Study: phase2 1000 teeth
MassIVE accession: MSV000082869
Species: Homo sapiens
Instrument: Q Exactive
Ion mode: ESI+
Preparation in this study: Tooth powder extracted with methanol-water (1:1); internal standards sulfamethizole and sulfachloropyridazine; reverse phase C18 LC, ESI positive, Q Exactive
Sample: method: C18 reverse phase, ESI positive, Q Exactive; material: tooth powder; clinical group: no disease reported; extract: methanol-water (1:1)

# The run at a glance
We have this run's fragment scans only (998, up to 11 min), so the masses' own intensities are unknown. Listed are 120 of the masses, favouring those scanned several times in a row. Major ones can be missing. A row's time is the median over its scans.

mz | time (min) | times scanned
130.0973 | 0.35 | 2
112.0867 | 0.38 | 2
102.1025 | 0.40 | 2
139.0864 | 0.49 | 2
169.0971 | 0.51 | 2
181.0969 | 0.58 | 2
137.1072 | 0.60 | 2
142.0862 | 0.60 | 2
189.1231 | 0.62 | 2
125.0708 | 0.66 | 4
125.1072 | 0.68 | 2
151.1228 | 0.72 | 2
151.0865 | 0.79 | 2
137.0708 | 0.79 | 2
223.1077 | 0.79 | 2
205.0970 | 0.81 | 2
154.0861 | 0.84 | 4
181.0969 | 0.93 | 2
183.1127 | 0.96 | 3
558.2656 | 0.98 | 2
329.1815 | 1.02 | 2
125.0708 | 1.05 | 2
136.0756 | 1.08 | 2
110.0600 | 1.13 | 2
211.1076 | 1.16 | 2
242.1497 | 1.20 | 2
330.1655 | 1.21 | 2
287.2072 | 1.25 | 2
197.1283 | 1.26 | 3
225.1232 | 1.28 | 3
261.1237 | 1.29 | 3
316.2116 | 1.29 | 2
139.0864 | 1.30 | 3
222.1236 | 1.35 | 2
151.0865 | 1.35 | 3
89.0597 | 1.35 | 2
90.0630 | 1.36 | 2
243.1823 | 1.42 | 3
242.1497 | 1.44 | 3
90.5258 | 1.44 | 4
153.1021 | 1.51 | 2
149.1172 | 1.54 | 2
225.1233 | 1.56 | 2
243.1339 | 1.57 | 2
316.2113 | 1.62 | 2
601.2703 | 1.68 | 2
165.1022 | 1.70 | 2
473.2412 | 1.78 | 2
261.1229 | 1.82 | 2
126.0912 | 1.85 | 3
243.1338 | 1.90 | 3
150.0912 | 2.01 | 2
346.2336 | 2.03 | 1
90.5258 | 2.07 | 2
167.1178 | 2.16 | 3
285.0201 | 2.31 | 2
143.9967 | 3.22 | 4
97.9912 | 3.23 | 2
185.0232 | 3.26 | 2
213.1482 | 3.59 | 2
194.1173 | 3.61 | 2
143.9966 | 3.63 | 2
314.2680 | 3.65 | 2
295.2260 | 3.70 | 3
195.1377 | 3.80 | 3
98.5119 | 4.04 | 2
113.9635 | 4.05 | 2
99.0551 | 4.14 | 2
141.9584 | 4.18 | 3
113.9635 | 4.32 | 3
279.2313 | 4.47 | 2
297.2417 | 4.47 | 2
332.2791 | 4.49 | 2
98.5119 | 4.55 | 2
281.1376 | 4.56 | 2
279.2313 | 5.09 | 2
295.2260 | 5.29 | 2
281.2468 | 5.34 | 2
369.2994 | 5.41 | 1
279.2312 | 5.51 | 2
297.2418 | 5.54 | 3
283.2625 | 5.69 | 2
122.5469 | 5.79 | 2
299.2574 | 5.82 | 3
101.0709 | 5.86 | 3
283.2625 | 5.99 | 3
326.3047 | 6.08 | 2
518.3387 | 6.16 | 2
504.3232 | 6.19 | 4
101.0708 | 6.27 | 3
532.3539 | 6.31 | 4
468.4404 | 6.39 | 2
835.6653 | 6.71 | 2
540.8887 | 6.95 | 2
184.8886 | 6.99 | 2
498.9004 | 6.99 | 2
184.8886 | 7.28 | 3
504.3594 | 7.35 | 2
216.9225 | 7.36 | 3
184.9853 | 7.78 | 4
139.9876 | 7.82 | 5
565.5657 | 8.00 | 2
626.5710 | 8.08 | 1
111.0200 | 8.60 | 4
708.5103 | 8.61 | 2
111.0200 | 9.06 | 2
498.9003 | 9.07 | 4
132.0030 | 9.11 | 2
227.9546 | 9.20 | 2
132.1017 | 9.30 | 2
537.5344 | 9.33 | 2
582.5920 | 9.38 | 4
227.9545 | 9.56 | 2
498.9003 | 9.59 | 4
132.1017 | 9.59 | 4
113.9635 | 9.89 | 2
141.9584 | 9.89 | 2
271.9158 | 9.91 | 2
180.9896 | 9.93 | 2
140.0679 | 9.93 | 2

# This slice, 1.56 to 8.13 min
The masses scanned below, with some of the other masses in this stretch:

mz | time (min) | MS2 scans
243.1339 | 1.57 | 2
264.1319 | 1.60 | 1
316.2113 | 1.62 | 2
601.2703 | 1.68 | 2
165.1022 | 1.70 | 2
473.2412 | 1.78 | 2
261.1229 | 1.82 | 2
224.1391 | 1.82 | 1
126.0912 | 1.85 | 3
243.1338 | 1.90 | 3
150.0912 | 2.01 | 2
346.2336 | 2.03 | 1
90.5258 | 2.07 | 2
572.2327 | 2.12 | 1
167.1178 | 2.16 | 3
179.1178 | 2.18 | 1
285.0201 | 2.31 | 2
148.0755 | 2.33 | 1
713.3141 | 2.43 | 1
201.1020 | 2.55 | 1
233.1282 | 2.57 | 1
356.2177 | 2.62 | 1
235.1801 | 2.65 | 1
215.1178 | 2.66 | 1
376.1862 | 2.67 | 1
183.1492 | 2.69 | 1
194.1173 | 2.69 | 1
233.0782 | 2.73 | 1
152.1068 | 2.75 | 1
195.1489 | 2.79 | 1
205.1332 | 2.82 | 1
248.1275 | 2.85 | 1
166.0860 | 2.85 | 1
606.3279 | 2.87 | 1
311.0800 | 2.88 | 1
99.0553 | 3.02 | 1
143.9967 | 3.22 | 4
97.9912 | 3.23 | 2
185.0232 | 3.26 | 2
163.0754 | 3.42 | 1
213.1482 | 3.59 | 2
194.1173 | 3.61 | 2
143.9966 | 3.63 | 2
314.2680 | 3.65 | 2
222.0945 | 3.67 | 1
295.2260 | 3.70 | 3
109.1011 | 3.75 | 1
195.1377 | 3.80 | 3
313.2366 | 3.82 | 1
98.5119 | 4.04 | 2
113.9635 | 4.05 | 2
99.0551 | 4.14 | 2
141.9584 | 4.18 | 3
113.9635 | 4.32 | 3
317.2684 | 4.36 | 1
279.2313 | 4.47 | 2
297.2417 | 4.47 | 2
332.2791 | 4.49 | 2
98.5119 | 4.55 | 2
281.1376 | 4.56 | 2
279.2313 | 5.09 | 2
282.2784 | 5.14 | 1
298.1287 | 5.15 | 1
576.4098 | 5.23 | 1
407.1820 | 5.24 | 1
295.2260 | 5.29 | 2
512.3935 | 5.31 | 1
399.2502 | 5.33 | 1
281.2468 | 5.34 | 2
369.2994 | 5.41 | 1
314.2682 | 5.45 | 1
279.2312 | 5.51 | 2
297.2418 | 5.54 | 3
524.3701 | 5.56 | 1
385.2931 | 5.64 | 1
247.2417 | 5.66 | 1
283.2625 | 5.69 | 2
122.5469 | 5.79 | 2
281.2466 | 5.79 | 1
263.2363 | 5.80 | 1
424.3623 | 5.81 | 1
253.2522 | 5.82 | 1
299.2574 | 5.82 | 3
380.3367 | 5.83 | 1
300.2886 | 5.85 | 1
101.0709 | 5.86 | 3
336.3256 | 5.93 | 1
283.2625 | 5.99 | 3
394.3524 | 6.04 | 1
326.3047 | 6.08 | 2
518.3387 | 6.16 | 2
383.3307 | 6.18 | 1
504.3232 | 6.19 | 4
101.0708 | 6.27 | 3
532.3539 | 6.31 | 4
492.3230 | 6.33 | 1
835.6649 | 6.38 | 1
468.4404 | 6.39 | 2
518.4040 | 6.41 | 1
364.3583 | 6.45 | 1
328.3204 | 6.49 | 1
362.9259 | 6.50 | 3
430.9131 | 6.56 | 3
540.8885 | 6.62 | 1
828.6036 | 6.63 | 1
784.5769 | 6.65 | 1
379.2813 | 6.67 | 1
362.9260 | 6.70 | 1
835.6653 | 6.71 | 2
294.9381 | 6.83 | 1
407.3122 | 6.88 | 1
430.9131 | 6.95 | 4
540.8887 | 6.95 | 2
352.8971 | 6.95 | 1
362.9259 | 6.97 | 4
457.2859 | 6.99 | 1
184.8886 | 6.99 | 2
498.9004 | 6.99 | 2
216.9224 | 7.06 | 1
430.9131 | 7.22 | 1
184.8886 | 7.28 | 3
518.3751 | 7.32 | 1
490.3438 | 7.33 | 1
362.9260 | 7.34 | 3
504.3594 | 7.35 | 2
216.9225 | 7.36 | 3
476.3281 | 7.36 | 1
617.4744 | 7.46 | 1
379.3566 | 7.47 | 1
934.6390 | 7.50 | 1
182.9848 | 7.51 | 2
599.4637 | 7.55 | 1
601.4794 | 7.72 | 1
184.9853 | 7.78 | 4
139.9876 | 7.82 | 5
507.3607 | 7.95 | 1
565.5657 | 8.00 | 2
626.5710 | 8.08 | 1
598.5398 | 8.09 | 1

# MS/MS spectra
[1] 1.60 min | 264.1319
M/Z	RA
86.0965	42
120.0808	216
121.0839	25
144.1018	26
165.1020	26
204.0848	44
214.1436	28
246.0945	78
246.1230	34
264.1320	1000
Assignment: Composition C11H19N3NaO3+; not identified further. Confidence 0.96. Class: Carboxylic acids and derivatives. This ion alone may not settle the call.
Annotated peaks:
  86.0965 C5H12N+
  120.0808 C8H10N+
  144.1018 C7H14NO2+
  165.1020 C9H13N2O+ loss of C2H6NNaO2
  264.1320 C11H19N3NaO3+ (precursor)

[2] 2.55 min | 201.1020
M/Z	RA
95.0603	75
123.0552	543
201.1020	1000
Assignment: Likely formula C12H12N2O ([M+H]+, ion C12H13N2O+). Confidence 0.98.
Ranked candidates for C12H12N2O [M+H]+:
  3-benzyl-5-methyl-1H-pyrazin-2-one, Cc1c[nH]c(=O)c(Cc2ccccc2)n1, p=19%
  Cc1cnc(Cc2ccccc2)c(=O)[nH]1 (in silico), p=4%
  other, p=77%
Annotated peaks:
  95.0603 C5H7N2+
  123.0552 C6H7N2O+ loss of C6H6
  201.1020 C12H13N2O+ (precursor)

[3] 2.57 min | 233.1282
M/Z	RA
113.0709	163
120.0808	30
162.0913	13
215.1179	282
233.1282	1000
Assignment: Likely formula C13H16N2O2 ([M+H]+, ion C13H17N2O2+). Confidence 0.73.
Annotated peaks:
  113.0709 C5H9N2O+
  120.0808 C8H10N+
  162.0913 C10H12NO+ loss of C3H5NO
  215.1179 C13H15N2O+ loss of H2O
  233.1282 C13H17N2O2+ (precursor)

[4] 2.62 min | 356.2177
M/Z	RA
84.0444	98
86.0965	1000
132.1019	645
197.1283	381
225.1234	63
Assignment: Composition C17H30N3O5+; not identified further. Confidence 1.00.
Annotated peaks:
  84.0444 C4H6NO+
  86.0965 C5H12N+
  132.1019 C6H14NO2+
  197.1283 C10H17N2O2+
  225.1234 C11H17N2O3+

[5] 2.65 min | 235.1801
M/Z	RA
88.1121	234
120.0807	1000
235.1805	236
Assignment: Likely formula C14H22N2O ([M+H]+, ion C14H23N2O+). Confidence 0.99. Class: Carboxylic acids and derivatives.
Annotated peaks:
  88.1121 C5H14N+
  120.0807 C8H10N+
  235.1805 C14H23N2O+ (precursor)

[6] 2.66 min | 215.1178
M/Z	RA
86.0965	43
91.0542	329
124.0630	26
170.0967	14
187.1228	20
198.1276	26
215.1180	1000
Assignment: Likely formula C13H14N2O ([M+H]+, ion C13H15N2O+). Confidence 0.74.
Annotated peaks:
  91.0542 C7H7+
  170.0967 C12H12N+ loss of CH3NO
  187.1228 C12H15N2+ loss of CO
  215.1180 C13H15N2O+ (precursor)

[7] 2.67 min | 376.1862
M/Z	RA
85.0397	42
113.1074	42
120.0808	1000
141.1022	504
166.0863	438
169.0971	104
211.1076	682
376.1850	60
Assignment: Likely formula C19H25N3O5 ([M+H]+, ion C19H26N3O5+). Confidence 0.98. Class: Carboxylic acids and derivatives.
Ranked candidates for C19H25N3O5 [M+H]+:
  CC(C)CC1NC(=O)C(CC(=O)NC(Cc2ccccc2)C(=O)O)NC1=O (in silico), p=22%
  other, p=78%
Annotated peaks:
  85.0397 C3H5N2O+
  113.1074 C6H13N2+
  120.0808 C8H10N+
  141.1022 C7H13N2O+
  166.0863 C9H12NO2+
  169.0971 C8H13N2O2+
  211.1076 C10H15N2O3+
  376.1850 C19H26N3O5+ (precursor)

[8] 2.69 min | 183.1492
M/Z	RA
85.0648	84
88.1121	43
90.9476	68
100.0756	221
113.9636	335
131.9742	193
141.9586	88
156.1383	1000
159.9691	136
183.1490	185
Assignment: Likely formula C10H18N2O ([M+H]+, ion C10H19N2O+). Confidence 0.93.
Annotated peaks:
  85.0648 C5H9O+ loss of C5H10N2
  88.1121 C5H14N+ loss of C5H5NO
  100.0756 C5H10NO+ loss of C5H9N
  156.1383 C9H18NO+ loss of HCN
  183.1490 C10H19N2O+ (precursor)

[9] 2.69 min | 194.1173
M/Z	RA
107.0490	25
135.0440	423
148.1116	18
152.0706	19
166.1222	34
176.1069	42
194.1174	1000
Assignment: Composition C11H16NO2+; not identified further. Confidence 1.00.
Annotated peaks:
  107.0490 C7H7O+ loss of C4H9NO
  135.0440 C8H7O2+ loss of C3H9N
  148.1116 C10H14N+ loss of CH2O2
  152.0706 C8H10NO2+ loss of C3H6
  166.1222 C10H16NO+ loss of CO
  176.1069 C11H14NO+ loss of H2O
  194.1174 C11H16NO2+ (precursor)

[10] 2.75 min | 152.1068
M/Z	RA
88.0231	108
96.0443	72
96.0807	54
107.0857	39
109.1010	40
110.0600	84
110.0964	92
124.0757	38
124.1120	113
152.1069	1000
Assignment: Composition C9H14NO+; not identified further. Confidence 1.00.
Annotated peaks:
  96.0443 C5H6NO+ loss of C4H8
  96.0807 C6H10N+ loss of C3H4O
  107.0857 C8H11+ loss of CH3NO
  109.1010 C8H13+ loss of HNCO
  110.0600 C6H8NO+ loss of C3H6
  110.0964 C7H12N+ loss of C2H2O
  124.0757 C7H10NO+ loss of C2H4
  124.1120 C8H14N+ loss of CO
  152.1069 C9H14NO+ (precursor)

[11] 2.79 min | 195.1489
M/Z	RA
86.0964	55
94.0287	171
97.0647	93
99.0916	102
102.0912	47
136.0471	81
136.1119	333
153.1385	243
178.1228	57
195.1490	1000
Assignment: Composition C11H19N2O+; not identified further. Confidence 0.96.
Annotated peaks:
  86.0964 C5H12N+
  94.0287 C5H4NO+
  97.0647 C6H9O+ loss of C5H10N2
  99.0916 C5H11N2+ loss of C6H8O
  102.0912 C5H12NO+ loss of C6H7N
  136.1119 C9H14N+ loss of C2H5NO
  153.1385 C9H17N2+ loss of C2H2O
  178.1228 C11H16NO+ loss of NH3
  195.1490 C11H19N2O+ (precursor)

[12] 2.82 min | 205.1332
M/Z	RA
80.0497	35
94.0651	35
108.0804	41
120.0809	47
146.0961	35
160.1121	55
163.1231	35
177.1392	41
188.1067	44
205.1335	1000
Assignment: Composition C12H17N2O+; not identified further. Confidence 0.99.
Annotated peaks:
  80.0497 C5H6N+
  94.0651 C6H8N+
  108.0804 C7H10N+ loss of C5H7NO
  120.0809 C8H10N+ loss of C4H7NO
  146.0961 C10H12N+ loss of C2H5NO
  160.1121 C11H14N+ loss of CH3NO
  163.1231 C10H15N2+ loss of C2H2O
  177.1392 C11H17N2+ loss of CO
  188.1067 C12H14NO+ loss of NH3
  205.1335 C12H17N2O+ (precursor)

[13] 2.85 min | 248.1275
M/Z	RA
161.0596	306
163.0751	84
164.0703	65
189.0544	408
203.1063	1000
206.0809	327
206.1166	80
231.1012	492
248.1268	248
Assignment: Composition C14H18NO3+; not identified further. Confidence 1.00.
Annotated peaks:
  161.0596 C10H9O2+ loss of C4H9NO
  163.0751 C10H11O2+ loss of C4H7NO
  164.0703 C9H10NO2+ loss of C5H8O
  189.0544 C11H9O3+ loss of C3H9N
  203.1063 C13H15O2+ loss of CH3NO
  206.0809 C11H12NO3+ loss of C3H6
  206.1166 C12H16NO2+ loss of C2H2O
  231.1012 C14H15O3+ loss of NH3
  248.1268 C14H18NO3+ (precursor)

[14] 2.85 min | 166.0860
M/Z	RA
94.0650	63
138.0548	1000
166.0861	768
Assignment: Composition C9H12NO2+; not identified further. Confidence 1.00.
Annotated peaks:
  94.0650 C6H8N+ loss of C3H4O2
  138.0548 C7H8NO2+ loss of C2H4
  166.0861 C9H12NO2+ (precursor)

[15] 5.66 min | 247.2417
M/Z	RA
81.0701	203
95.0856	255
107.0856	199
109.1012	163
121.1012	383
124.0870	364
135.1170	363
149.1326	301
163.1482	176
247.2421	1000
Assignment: Composition C18H31+; not identified further. Confidence 1.00.
Annotated peaks:
  81.0701 C6H9+
  95.0856 C7H11+
  107.0856 C8H11+
  109.1012 C8H13+
  121.1012 C9H13+
  135.1170 C10H15+
  149.1326 C11H17+ loss of C7H14
  163.1482 C12H19+ loss of C6H12
  247.2421 C18H31+ (precursor)

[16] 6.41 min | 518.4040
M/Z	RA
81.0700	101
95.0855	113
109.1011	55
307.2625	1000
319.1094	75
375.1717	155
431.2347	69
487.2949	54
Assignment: Ion formula probably C28H56NO7+. Some main peaks are unassigned, so the spectrum may be mixed.

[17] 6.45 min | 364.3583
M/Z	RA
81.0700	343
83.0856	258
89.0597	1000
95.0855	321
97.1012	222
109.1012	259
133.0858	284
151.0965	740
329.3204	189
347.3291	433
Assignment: Composition C24H46NO+; not identified further.

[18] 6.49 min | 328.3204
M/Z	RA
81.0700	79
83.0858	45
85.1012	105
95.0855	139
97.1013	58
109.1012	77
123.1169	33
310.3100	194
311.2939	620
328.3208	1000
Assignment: [M+H]+ of C20H41NO2; probably NAE 18:0, CCCCCCCCCCCCCCCCCC(=O)NCCO or a near isomer. Confidence 0.82. Class: Organonitrogen compounds.
Annotated peaks:
  81.0700 C6H9+
  83.0858 C6H11+
  85.1012 C6H13+
  95.0855 C7H11+
  97.1013 C7H13+
  109.1012 C8H13+
  123.1169 C9H15+
  310.3100 C20H40NO+ loss of H2O
  311.2939 C20H39O2+ loss of NH3
  328.3208 C20H42NO2+ (precursor)

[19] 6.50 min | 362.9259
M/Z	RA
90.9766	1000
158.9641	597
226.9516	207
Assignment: Reads as salt cluster ion. Confidence 0.80.

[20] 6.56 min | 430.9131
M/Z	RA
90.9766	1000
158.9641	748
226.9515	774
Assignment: Reads as salt cluster ion. Confidence 0.84.

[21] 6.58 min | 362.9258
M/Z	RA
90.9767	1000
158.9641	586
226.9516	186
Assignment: Reads as salt cluster ion. Confidence 0.80.

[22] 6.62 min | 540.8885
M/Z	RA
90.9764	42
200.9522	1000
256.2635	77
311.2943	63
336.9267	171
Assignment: Reads as inorganic or metal-containing ion. Confidence 0.80.

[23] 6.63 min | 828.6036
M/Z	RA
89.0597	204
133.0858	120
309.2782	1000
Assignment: Tentatively CCCCCCCCC=CCCCCCCCC(=O)OCCOCCOCCOCCOCCOCCOCCOCCOCCOCCOCCOCCO or a related isomer (C42H82O14, [M+NH4]+). Confidence 0.68.
Annotated peaks:
  89.0597 C4H9O2+
  133.0858 C6H13O3+
  309.2782 C20H37O2+

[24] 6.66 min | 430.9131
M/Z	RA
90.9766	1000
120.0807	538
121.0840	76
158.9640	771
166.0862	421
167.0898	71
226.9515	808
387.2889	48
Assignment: Reads as salt cluster ion. Confidence 0.80.

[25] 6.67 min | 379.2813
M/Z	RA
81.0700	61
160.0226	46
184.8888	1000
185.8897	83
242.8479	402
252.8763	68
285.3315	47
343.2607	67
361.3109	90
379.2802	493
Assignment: Ion formula probably C21H40NaO4+. A better scan would help confirm this. Some main peaks are unassigned, so the spectrum may be mixed.

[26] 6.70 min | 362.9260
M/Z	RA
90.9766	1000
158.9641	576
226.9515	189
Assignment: Reads as salt cluster ion. Confidence 0.80.

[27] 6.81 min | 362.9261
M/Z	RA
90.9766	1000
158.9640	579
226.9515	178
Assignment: Reads as salt cluster ion. Confidence 0.80.

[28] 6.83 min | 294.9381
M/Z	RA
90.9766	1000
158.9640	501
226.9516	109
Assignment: Reads as salt cluster ion. Confidence 0.80.

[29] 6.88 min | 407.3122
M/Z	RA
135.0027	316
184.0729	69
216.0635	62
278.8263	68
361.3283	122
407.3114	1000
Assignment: Ion formula probably C23H44NaO4+. This ion alone may not settle the call.

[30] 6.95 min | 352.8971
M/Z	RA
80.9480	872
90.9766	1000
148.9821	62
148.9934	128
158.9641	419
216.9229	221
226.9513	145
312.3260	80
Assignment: Reads as inorganic or metal-containing ion. Confidence 0.80.

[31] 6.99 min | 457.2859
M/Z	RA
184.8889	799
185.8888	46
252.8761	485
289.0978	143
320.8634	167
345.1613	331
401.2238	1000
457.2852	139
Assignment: Ion formula probably C28H42O3P+. A better scan would help confirm this. Confidence 0.69.
Ranked candidates for C28H41O3P [M+H]+:
  CC(C)(C)c1cc(C(C)(C)C)c2op(O)oc3c(C(C)(C)C)cc(C(C)(C)C)cc3c2c1, p=17%
  other, p=83%
Annotated peaks:
  289.0978 C16H18O3P+
  345.1613 C20H26O3P+
  401.2238 C24H34O3P+ loss of C4H8
  457.2852 C28H42O3P+ (precursor)

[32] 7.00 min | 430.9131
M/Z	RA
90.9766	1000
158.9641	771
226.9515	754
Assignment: Reads as salt cluster ion. Confidence 0.84.

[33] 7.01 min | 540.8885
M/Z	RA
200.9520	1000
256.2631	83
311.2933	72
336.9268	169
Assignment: Reads as inorganic or metal-containing ion. Confidence 0.80.

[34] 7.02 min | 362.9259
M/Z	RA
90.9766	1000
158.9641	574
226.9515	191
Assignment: Reads as salt cluster ion. Confidence 0.80.

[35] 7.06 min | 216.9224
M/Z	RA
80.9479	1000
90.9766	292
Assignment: Probably not a sample metabolite as such: salt cluster ion, C2H2O4ClNa4+. Confidence 0.97.

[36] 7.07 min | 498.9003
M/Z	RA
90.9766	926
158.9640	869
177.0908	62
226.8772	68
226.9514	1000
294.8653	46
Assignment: Reads as salt cluster ion. Confidence 0.96.

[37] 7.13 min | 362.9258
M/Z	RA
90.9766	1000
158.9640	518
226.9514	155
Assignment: Reads as salt cluster ion. Confidence 0.94.

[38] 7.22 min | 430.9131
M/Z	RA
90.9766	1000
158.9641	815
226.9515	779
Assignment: Reads as salt cluster ion. Confidence 0.84.

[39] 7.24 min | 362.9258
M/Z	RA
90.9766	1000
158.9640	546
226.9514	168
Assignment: Reads as salt cluster ion. Confidence 0.94.

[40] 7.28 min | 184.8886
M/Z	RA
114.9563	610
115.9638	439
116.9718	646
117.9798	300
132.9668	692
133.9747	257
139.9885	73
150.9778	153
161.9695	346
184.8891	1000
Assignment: Reads as inorganic or metal-containing ion. Confidence 0.80.

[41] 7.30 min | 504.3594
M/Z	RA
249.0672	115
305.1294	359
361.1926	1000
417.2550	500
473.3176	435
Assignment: Mass differences fit CH5N to 473.3176. Ranked ion formulas (unconfirmed): C30H51NO3P+ 0.25.

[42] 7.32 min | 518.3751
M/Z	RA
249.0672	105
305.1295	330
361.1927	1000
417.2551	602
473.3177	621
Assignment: Mass differences fit C2H7N to 473.3177. Ranked ion formulas (unconfirmed): C31H53NO3P+ 0.24.

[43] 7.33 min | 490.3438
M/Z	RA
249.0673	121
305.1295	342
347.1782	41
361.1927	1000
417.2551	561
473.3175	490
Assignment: Ion formula probably C29H49NO3P+. Confidence 0.78. Class: Benzene and substituted derivatives.
Annotated peaks:
  249.0673 C13H14O3P+
  305.1295 C17H22O3P+
  347.1782 C20H28O3P+
  361.1927 C21H30O3P+
  417.2551 C25H38O3P+ loss of C4H11N
  473.3175 C29H46O3P+ loss of NH3

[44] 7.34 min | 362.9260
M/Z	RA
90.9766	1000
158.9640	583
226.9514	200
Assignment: Reads as salt cluster ion. Confidence 0.80.

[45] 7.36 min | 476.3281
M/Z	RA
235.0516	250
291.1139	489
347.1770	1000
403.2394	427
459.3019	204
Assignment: Tentatively bis(2,4-ditert-butylphenyl) hydrogen phosphite, CC(C)(C)c1ccc(OP(O)Oc2ccc(C(C)(C)C)cc2C(C)(C)C)c(C(C)(C)C)c1 (C28H43O3P, [M+NH4]+). Confidence 0.57. Class: Benzene and substituted derivatives.
Ranked candidates for C28H43O3P [M+NH4]+:
  bis(2,4-ditert-butylphenyl) hydrogen phosphite, CC(C)(C)c1ccc(OP(O)Oc2ccc(C(C)(C)C)cc2C(C)(C)C)c(C(C)(C)C)c1, p=57%
  other, p=43%
Annotated peaks:
  235.0516 C12H12O3P+
  291.1139 C16H20O3P+
  347.1770 C20H28O3P+
  403.2394 C24H36O3P+ loss of C4H11N
  459.3019 C28H44O3P+ loss of NH3

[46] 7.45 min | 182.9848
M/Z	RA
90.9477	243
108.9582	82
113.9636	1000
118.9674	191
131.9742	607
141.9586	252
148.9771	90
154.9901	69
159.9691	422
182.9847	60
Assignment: Reads as inorganic or metal-containing ion. Confidence 0.80.

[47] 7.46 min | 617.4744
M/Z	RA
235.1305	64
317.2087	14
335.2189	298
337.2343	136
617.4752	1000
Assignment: Likely formula C36H66O6 ([M+Na]+, ion C36H66NaO6+). Confidence 0.83.
Annotated peaks:
  235.1305 C12H20NaO3+
  317.2087 C18H30NaO3+
  335.2189 C18H32NaO4+
  337.2343 C18H34NaO4+
  617.4752 C36H66NaO6+ (precursor)

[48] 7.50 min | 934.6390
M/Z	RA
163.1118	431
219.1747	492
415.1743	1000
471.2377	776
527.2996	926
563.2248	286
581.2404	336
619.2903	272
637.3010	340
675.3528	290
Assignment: [M+NH4]+ of C56H84O10, probably CC(C)(C)c1cc(CCC(=O)OCC(CO)(COC(=O)CCc2cc(C(C)(C)C)c(O)c(C(C)(C)C)c2)COC(=O)CCc2cc(C(C)(C)C)c(O)c(C(C)(C)C)c2)cc(C(C)(C)C)c1O. Confidence 0.74.
Ranked candidates for C56H84O10 [M+NH4]+:
  CC(C)(C)c1cc(CCC(=O)OCC(CO)(COC(=O)CCc2cc(C(C)(C)C)c(O)c(C(C)(C)C)c2)COC(=O)CCc2cc(C(C)(C)C)c(O)c(C(C)(C)C)c2)cc(C(C)(C)C)c1O, p=74%
  other, p=26%
Annotated peaks:
  163.1118 C11H15O+
  219.1747 C15H23O+ (piece *Cc1cc(C(C)(C)C)c(O)c(C(C)(C)C)c1)
  415.1743 C23H27O7+
  471.2377 C27H35O7+
  527.2996 C31H43O7+
  581.2404 C32H37O10+
  637.3010 C36H45O10+

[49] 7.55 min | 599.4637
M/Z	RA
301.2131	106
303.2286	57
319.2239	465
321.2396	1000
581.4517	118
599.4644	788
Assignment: Likely formula C36H64O5 ([M+Na]+, ion C36H64NaO5+). Confidence 0.87.
Annotated peaks:
  301.2131 C18H30NaO2+
  303.2286 C18H32NaO2+
  319.2239 C18H32NaO3+
  321.2396 C18H34NaO3+
  581.4517 C36H62NaO4+ loss of H2O
  599.4644 C36H64NaO5+ (precursor)

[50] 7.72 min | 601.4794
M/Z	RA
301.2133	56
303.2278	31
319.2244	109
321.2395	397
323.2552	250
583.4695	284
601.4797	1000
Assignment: Likely formula C36H66O5 ([M+Na]+, ion C36H66NaO5+). Confidence 0.91.
Annotated peaks:
  301.2133 C18H30NaO2+
  319.2244 C18H32NaO3+
  321.2395 C18H34NaO3+
  323.2552 C18H36NaO3+
  583.4695 C36H64NaO4+ loss of H2O
  601.4797 C36H66NaO5+ (precursor)

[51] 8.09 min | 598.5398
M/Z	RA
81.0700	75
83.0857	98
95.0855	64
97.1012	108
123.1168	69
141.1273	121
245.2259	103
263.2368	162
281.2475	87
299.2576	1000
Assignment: Likely formula C36H68O5 ([M+NH4]+, ion C36H72NO5+). Confidence 0.89.
Annotated peaks:
  81.0700 C6H9+
  83.0857 C6H11+
  95.0855 C7H11+
  97.1012 C7H13+
  123.1168 C9H15+
  141.1273 C9H17O+
  245.2259 C18H29+
  263.2368 C18H31O+
  281.2475 C18H33O2+
  299.2576 C18H35O3+

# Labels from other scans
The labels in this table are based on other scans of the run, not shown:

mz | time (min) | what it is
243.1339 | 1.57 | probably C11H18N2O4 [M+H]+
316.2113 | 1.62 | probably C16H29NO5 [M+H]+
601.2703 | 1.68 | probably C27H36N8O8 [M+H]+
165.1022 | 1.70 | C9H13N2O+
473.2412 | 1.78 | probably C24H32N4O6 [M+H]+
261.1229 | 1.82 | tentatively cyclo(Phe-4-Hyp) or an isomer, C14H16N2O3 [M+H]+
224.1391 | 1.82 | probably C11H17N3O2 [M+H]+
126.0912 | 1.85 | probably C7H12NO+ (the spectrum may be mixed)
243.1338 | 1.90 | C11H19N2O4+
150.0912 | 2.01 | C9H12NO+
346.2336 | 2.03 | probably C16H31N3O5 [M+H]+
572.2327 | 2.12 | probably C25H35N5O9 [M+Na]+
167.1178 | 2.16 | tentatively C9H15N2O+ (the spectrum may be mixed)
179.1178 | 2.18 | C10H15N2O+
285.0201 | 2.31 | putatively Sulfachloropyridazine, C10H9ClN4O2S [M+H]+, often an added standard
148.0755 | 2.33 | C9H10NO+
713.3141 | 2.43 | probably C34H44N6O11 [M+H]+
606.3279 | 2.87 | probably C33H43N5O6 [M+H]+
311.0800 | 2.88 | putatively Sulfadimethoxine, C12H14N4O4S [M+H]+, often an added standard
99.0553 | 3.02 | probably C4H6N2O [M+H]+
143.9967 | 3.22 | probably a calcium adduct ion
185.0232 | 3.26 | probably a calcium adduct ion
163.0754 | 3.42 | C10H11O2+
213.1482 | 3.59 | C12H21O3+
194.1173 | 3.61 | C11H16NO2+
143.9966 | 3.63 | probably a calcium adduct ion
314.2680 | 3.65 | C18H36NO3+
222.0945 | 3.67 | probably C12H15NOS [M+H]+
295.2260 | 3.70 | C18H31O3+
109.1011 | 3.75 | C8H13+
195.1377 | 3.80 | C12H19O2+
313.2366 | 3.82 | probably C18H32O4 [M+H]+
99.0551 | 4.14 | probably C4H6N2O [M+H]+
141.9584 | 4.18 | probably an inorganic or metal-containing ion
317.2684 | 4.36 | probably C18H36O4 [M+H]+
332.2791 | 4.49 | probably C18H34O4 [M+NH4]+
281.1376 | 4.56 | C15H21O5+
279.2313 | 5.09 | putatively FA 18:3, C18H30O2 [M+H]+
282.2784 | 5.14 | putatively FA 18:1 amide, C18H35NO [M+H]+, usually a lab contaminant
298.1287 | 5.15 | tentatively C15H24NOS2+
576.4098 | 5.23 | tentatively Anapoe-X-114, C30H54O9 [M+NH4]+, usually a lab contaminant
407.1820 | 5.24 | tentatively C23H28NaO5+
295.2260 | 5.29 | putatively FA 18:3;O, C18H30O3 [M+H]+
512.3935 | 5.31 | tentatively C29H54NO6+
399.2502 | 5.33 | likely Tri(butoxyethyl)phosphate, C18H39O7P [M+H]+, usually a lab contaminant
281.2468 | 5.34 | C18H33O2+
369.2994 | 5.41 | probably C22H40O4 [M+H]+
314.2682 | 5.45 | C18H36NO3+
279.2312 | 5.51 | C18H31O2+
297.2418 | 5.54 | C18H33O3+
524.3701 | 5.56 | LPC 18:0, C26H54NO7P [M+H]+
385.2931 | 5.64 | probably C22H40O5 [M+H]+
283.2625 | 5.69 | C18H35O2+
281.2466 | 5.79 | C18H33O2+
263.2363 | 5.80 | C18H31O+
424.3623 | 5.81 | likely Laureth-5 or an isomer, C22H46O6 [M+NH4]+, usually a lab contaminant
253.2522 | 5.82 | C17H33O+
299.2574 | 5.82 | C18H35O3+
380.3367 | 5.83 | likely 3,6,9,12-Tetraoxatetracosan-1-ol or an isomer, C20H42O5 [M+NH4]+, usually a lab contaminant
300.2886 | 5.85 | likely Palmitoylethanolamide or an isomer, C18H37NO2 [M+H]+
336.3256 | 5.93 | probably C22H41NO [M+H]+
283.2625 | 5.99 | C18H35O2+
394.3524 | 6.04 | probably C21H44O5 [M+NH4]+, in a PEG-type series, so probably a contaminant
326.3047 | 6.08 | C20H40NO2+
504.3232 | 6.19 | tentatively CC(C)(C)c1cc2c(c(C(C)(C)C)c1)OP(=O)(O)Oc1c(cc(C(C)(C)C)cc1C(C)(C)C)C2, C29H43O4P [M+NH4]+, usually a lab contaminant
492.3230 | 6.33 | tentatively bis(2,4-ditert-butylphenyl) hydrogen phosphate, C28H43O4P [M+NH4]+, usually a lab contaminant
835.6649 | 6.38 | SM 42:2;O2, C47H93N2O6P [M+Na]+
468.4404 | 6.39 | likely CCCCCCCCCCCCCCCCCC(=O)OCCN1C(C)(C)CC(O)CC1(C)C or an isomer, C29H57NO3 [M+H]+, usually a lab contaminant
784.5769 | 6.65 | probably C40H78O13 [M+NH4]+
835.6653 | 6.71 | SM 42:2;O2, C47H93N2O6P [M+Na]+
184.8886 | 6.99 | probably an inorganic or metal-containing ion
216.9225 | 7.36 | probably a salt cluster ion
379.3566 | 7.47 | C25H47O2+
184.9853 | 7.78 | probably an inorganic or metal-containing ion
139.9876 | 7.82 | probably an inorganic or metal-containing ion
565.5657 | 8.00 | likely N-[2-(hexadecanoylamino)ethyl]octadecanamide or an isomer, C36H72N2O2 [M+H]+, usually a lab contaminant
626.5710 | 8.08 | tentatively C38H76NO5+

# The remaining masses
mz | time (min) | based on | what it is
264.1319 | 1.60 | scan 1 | probably C11H19N3NaO3+
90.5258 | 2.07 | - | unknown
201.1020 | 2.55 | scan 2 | probably C12H12N2O [M+H]+
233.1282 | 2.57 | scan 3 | probably C13H16N2O2 [M+H]+
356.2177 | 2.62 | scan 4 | C17H30N3O5+
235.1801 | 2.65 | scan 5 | probably C14H22N2O [M+H]+
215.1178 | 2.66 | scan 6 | probably C13H14N2O [M+H]+
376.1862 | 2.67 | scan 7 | probably C19H25N3O5 [M+H]+
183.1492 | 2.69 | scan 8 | probably C10H18N2O [M+H]+
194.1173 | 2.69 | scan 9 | C11H16NO2+
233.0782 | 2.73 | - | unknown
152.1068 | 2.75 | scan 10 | C9H14NO+
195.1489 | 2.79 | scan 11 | C11H19N2O+
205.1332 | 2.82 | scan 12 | C12H17N2O+
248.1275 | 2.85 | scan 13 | C14H18NO3+
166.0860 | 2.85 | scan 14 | C9H12NO2+
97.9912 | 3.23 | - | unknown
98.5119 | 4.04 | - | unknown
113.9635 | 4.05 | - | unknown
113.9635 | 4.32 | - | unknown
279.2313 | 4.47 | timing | probably [M+H-2H2O]+ of the molecule that gives 332.2791 (C18H34O4)
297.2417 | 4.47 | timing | probably [M+H-H2O]+ of the molecule that gives 332.2791 (C18H34O4)
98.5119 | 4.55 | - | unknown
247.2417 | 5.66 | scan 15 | C18H31+
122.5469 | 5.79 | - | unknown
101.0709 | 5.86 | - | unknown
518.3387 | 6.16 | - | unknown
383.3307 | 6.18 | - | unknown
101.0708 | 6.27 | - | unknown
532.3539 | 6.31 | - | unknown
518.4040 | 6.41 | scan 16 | tentatively C28H56NO7+ (the spectrum may be mixed)
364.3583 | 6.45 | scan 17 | probably C24H46NO+
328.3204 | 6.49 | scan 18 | likely NAE 18:0 or an isomer, C20H41NO2 [M+H]+
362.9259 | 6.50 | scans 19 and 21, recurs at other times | probably a salt cluster ion (perhaps background, or a peak's tail)
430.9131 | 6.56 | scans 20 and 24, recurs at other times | probably a salt cluster ion (perhaps background, or a peak's tail)
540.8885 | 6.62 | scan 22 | probably an inorganic or metal-containing ion
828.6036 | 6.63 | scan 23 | tentatively CCCCCCCCC=CCCCCCCCC(=O)OCCOCCOCCOCCOCCOCCOCCOCCOCCOCCOCCOCCO or an isomer, C42H82O14 [M+NH4]+, usually a lab contaminant
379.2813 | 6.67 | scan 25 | tentatively C21H40NaO4+ (the spectrum may be mixed)
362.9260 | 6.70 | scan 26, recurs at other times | probably a salt cluster ion (perhaps background, or a peak's tail)
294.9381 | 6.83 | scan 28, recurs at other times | probably a salt cluster ion (perhaps background, or a peak's tail)
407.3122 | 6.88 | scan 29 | tentatively C23H44NaO4+
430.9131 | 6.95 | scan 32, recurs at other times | probably a salt cluster ion (perhaps background, or a peak's tail)
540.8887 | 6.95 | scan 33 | probably an inorganic or metal-containing ion
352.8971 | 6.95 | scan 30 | probably an inorganic or metal-containing ion
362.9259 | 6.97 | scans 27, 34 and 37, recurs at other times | probably a salt cluster ion (perhaps background, or a peak's tail)
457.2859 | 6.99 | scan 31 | tentatively C28H42O3P+
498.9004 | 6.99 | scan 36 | probably a salt cluster ion
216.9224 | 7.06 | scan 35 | probably a salt cluster ion
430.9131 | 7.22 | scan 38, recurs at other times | probably a salt cluster ion (perhaps background, or a peak's tail)
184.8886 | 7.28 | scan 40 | probably an inorganic or metal-containing ion
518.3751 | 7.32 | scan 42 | unknown
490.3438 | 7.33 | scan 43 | tentatively C29H49NO3P+
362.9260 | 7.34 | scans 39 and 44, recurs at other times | probably a salt cluster ion (perhaps background, or a peak's tail)
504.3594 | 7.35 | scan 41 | unknown
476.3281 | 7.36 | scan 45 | tentatively bis(2,4-ditert-butylphenyl) hydrogen phosphite, C28H43O3P [M+NH4]+, usually a lab contaminant
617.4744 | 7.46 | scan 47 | probably C36H66O6 [M+Na]+
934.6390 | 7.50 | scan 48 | likely CC(C)(C)c1cc(CCC(=O)OCC(CO)(COC(=O)CCc2cc(C(C)(C)C)c(O)c(C(C)(C)C)c2)COC(=O)CCc2cc(C(C)(C)C)c(O)c(C(C)(C)C)c2)cc(C(C)(C)C)c1O, C56H84O10 [M+NH4]+, usually a lab contaminant
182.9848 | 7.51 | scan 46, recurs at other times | probably an inorganic or metal-containing ion (perhaps background, or a peak's tail)
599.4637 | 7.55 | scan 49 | probably C36H64O5 [M+Na]+
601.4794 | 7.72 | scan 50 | probably C36H66O5 [M+Na]+
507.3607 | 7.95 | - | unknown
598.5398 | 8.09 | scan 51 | probably C36H68O5 [M+NH4]+

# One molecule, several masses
- At 4.49 min, 3 masses probably come from one molecule, C18H34O4: 332.2791 [M+NH4]+, 297.2417 [M+H-H2O]+ and 279.2313 [M+H-2H2O]+.